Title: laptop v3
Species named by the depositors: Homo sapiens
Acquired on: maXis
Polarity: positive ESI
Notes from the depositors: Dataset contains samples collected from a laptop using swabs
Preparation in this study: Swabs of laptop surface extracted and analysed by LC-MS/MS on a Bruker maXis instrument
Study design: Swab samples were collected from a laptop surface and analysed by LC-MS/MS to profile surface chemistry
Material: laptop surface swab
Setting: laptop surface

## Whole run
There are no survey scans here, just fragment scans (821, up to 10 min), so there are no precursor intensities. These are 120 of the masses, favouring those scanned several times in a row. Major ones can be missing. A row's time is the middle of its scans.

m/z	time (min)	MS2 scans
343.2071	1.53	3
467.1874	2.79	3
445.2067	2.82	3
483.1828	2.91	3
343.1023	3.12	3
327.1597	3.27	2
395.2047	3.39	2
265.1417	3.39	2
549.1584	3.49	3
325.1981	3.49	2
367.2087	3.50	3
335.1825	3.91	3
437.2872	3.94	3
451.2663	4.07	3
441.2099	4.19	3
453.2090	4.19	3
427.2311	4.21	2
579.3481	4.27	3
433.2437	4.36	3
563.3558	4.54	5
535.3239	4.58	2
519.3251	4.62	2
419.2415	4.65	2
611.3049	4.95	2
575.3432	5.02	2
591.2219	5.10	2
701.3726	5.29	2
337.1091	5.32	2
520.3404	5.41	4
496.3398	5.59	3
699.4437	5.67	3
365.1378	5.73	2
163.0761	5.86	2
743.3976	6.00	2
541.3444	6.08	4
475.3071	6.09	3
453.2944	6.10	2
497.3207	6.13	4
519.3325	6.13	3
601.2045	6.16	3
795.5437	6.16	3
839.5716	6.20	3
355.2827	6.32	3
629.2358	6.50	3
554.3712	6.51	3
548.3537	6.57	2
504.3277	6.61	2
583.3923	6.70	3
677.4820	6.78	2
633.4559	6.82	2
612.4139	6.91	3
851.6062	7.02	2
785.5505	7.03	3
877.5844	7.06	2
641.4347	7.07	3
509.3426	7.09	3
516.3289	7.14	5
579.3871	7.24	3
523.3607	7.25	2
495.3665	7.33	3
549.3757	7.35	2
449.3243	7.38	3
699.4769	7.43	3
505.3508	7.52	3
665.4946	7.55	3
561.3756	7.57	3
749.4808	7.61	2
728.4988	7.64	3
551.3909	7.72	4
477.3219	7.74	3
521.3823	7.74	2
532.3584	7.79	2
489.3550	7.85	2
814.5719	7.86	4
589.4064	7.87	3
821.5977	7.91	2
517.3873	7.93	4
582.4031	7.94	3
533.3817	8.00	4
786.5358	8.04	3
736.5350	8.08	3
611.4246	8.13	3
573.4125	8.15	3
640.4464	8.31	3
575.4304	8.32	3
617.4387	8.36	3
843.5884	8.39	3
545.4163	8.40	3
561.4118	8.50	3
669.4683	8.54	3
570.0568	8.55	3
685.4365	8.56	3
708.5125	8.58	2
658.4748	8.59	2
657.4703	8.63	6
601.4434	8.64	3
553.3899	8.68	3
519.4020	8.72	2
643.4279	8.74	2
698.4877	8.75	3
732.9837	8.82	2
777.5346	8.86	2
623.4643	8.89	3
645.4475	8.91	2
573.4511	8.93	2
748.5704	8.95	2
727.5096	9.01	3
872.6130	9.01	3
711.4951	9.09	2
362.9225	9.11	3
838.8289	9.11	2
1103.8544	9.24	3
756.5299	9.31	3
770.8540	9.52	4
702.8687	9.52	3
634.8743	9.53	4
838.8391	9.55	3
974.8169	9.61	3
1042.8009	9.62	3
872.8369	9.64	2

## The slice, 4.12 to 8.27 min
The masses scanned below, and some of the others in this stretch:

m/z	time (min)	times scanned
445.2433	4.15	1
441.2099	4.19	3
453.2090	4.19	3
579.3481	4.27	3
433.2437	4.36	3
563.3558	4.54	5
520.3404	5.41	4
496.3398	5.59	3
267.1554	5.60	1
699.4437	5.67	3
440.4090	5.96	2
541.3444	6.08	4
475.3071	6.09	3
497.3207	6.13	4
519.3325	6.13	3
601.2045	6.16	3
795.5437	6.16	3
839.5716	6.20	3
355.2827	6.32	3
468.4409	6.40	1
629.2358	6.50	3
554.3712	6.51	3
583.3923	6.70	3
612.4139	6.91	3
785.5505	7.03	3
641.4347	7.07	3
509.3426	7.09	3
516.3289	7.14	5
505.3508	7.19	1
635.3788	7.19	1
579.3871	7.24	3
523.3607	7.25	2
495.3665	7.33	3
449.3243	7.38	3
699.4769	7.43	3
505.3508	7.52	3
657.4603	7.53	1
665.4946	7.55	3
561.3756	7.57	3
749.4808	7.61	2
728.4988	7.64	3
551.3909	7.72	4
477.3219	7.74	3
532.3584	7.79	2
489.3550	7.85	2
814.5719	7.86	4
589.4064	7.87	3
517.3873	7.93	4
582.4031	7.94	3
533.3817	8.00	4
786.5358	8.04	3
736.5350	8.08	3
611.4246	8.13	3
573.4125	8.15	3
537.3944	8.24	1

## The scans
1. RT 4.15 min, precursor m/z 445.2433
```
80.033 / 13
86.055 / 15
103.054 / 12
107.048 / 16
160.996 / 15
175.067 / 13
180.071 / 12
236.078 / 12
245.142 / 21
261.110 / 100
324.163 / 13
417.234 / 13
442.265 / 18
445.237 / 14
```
By mass alone: 103.054 C8H7+. Formula: undetermined. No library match.

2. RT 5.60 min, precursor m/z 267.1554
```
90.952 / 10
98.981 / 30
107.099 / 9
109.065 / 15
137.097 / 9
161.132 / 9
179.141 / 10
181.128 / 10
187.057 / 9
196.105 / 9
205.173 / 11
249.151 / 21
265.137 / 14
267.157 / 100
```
Formula: undetermined. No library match.

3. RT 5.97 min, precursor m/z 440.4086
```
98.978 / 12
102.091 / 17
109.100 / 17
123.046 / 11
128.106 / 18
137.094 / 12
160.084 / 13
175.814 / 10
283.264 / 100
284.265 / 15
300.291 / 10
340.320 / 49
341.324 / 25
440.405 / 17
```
Best ion formula, uncertain: C27H54NO3+. This scan alone may not settle the call. Confidence 0.77.
Assigned peaks: 440.405 = C27H54NO3+ precursor | 340.320 = C21H42NO2+ | 300.291 = C18H38NO2+ | 283.264 = C18H35O2+ | 128.106 = C7H14NO+ | 102.091 = C5H12NO+

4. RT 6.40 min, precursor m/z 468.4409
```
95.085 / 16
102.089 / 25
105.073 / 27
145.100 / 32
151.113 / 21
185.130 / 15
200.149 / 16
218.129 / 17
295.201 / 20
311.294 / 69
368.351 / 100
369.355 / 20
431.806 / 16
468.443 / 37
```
Best ion formula, uncertain: C29H58NO3+.

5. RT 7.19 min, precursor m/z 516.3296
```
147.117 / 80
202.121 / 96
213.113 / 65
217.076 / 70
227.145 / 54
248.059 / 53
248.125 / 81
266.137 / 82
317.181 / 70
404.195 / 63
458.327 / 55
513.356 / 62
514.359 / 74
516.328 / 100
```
C28H47NNaO6+; most likely C28H47NO6 as [M+Na]+. No structure assigned. This scan alone may not settle the call. Confidence 0.86.
Assigned peaks: 516.328 = C28H47NNaO6+ precursor | 458.327 = C28H44NO4+ | 266.137 = C12H21NNaO4+ | 248.125 = C12H19NNaO3+ | 213.113 = C11H17O4+ | 202.121 = C11H17NNaO+ | 147.117 = C11H15+

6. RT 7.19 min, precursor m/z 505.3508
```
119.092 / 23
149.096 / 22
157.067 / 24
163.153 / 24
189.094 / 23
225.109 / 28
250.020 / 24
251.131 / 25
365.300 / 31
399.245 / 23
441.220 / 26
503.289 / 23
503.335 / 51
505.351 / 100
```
Best ion formula, uncertain: C28H50NaO6+. This ion alone may not settle the call. Some main peaks are unassigned, so the spectrum may be mixed.

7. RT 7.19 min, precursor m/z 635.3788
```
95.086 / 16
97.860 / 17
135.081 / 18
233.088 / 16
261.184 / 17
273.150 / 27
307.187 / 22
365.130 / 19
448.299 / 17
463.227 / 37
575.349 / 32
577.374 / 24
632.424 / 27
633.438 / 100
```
By mass alone: 135.081 C9H11O+, 95.086 C7H11+. Formula: undetermined. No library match.

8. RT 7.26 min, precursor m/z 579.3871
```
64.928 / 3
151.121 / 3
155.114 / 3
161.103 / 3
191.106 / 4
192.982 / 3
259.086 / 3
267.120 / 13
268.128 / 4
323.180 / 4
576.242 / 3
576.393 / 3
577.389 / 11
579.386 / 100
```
Formula: undetermined. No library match.

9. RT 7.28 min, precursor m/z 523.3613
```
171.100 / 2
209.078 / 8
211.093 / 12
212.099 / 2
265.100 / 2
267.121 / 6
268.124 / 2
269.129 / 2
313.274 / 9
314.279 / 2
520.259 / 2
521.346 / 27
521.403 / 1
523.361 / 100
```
The ion is C28H52NaO7+. Confidence 1.00. Likely class: Glycerolipids.
Assigned peaks: 523.361 = C28H52NaO7+ precursor | 313.274 = C19H37O3+ | 267.121 = C12H20NaO5+ | 211.093 = C9H16NaO4+ | 209.078 = C9H14NaO4+ | 171.100 = C9H15O3+

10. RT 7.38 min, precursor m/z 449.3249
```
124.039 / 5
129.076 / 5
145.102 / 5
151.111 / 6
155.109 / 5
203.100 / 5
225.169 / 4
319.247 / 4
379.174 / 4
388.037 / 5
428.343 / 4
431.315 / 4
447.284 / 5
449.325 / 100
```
Best ion formula, uncertain: C27H45O5+.

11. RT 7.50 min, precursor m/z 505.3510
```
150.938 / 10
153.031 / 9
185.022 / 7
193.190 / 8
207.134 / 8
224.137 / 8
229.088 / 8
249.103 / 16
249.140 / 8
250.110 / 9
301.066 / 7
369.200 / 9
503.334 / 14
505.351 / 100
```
Best ion formula, uncertain: C30H49O6+. This scan alone may not settle the call.

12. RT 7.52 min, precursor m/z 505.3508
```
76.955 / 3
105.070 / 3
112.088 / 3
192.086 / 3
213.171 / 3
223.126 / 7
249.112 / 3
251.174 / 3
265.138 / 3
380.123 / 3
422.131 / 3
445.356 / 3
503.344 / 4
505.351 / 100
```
Best ion formula, uncertain: C30H49O6+. This scan alone may not settle the call.

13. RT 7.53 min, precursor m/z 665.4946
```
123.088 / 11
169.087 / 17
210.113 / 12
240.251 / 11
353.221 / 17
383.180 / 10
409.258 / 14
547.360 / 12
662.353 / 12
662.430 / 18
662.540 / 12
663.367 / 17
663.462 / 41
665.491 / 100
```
Formula: undetermined. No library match.

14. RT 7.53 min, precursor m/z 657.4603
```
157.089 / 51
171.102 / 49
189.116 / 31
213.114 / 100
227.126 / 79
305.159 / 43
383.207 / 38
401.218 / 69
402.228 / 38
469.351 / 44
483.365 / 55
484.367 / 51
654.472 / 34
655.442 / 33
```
By mass alone: 171.102 C9H15O3+. Formula candidates: C35H66N2O7P+, score 0.12. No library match.

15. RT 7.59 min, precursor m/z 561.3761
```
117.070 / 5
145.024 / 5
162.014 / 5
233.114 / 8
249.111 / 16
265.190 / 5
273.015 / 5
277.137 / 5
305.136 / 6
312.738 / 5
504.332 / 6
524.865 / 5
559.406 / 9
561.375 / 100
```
By mass alone: 117.070 C9H9+. Formula: undetermined. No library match.

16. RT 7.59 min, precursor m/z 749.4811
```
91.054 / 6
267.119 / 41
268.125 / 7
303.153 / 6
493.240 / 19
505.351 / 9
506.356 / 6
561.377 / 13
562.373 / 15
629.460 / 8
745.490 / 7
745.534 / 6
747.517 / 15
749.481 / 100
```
By mass alone: 91.054 C7H7+. Often a marker: 91.054 (benzyl or tropylium); isomers are possible. Formula: undetermined. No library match.

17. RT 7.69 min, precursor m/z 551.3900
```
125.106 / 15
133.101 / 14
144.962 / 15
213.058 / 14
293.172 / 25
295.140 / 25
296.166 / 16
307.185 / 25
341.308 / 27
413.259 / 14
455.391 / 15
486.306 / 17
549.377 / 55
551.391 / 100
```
By mass alone: 133.101 C10H13+. Formula: undetermined. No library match.

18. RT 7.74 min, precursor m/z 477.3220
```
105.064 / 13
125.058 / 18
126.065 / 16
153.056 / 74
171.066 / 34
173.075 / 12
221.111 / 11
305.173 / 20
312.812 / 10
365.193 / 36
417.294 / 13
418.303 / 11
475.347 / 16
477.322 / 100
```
Best ion formula, uncertain: C28H45O6+.

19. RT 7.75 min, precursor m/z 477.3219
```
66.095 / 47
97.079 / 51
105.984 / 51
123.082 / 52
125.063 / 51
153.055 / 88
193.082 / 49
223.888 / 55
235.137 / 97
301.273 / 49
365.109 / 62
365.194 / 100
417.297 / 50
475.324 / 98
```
Best ion formula, uncertain: C28H45O6+.

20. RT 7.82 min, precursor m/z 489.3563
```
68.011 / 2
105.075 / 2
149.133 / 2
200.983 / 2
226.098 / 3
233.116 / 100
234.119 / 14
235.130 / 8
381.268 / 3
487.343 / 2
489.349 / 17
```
Best ion formula, uncertain: C30H49O5+. This scan alone may not settle the call. Confidence 0.81.
Assigned peaks: 233.116 = C14H17O3+

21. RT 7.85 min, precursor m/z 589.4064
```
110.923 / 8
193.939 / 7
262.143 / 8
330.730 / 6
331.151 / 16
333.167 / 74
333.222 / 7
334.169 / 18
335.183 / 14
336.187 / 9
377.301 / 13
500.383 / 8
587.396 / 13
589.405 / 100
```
Best ion formula, uncertain: C35H57O7+. This scan alone may not settle the call.

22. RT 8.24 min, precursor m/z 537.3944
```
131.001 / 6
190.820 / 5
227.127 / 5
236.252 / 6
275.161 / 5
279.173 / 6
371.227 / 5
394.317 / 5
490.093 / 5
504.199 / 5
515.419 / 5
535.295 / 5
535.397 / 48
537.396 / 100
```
Best ion formula, uncertain: C35H53O4+.

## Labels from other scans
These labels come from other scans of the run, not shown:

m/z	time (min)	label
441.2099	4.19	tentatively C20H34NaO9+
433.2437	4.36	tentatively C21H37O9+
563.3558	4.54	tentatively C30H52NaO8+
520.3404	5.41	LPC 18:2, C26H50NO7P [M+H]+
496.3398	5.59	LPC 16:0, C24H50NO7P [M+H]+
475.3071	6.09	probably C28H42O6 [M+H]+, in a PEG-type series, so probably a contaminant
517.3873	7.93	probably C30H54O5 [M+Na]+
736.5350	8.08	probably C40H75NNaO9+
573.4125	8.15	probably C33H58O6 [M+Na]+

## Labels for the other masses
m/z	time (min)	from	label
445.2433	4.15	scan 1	unlabelled
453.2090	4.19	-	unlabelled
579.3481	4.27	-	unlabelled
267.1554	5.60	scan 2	unlabelled
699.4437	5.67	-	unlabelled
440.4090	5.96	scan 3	tentatively C27H54NO3+
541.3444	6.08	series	probably an ethoxylated polymer, in a series 44.026 Da apart in neutral mass
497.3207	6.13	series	probably an ethoxylated polymer, in a series 44.026 Da apart in neutral mass
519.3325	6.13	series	probably an ethoxylated polymer, in a series 44.026 Da apart in neutral mass
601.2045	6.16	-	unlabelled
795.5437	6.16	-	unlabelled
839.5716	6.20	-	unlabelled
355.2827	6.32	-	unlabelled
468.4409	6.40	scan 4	tentatively C29H58NO3+
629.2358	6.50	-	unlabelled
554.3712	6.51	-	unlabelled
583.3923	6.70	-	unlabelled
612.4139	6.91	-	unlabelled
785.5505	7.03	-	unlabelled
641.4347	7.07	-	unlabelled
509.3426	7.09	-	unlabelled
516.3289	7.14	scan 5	probably C28H47NO6 [M+Na]+
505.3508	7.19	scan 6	tentatively C28H50NaO6+ (the spectrum may be mixed)
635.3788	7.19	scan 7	unlabelled
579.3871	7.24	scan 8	unlabelled
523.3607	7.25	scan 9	C28H52NaO7+
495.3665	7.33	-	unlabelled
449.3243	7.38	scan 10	tentatively C27H45O5+
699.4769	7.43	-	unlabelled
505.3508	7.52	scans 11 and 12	tentatively C30H49O6+
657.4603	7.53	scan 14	unlabelled
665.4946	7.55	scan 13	unlabelled
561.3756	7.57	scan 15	unlabelled
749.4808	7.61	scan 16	unlabelled
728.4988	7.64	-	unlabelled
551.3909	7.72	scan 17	unlabelled
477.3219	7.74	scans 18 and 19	tentatively C28H45O6+
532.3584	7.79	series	probably an ethoxylated polymer, in a series 44.026 Da apart in neutral mass
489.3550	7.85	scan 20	tentatively C30H49O5+
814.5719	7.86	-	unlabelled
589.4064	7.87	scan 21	tentatively C35H57O7+
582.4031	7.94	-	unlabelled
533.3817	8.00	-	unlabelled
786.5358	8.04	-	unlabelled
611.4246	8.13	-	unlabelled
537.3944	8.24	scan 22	tentatively C35H53O4+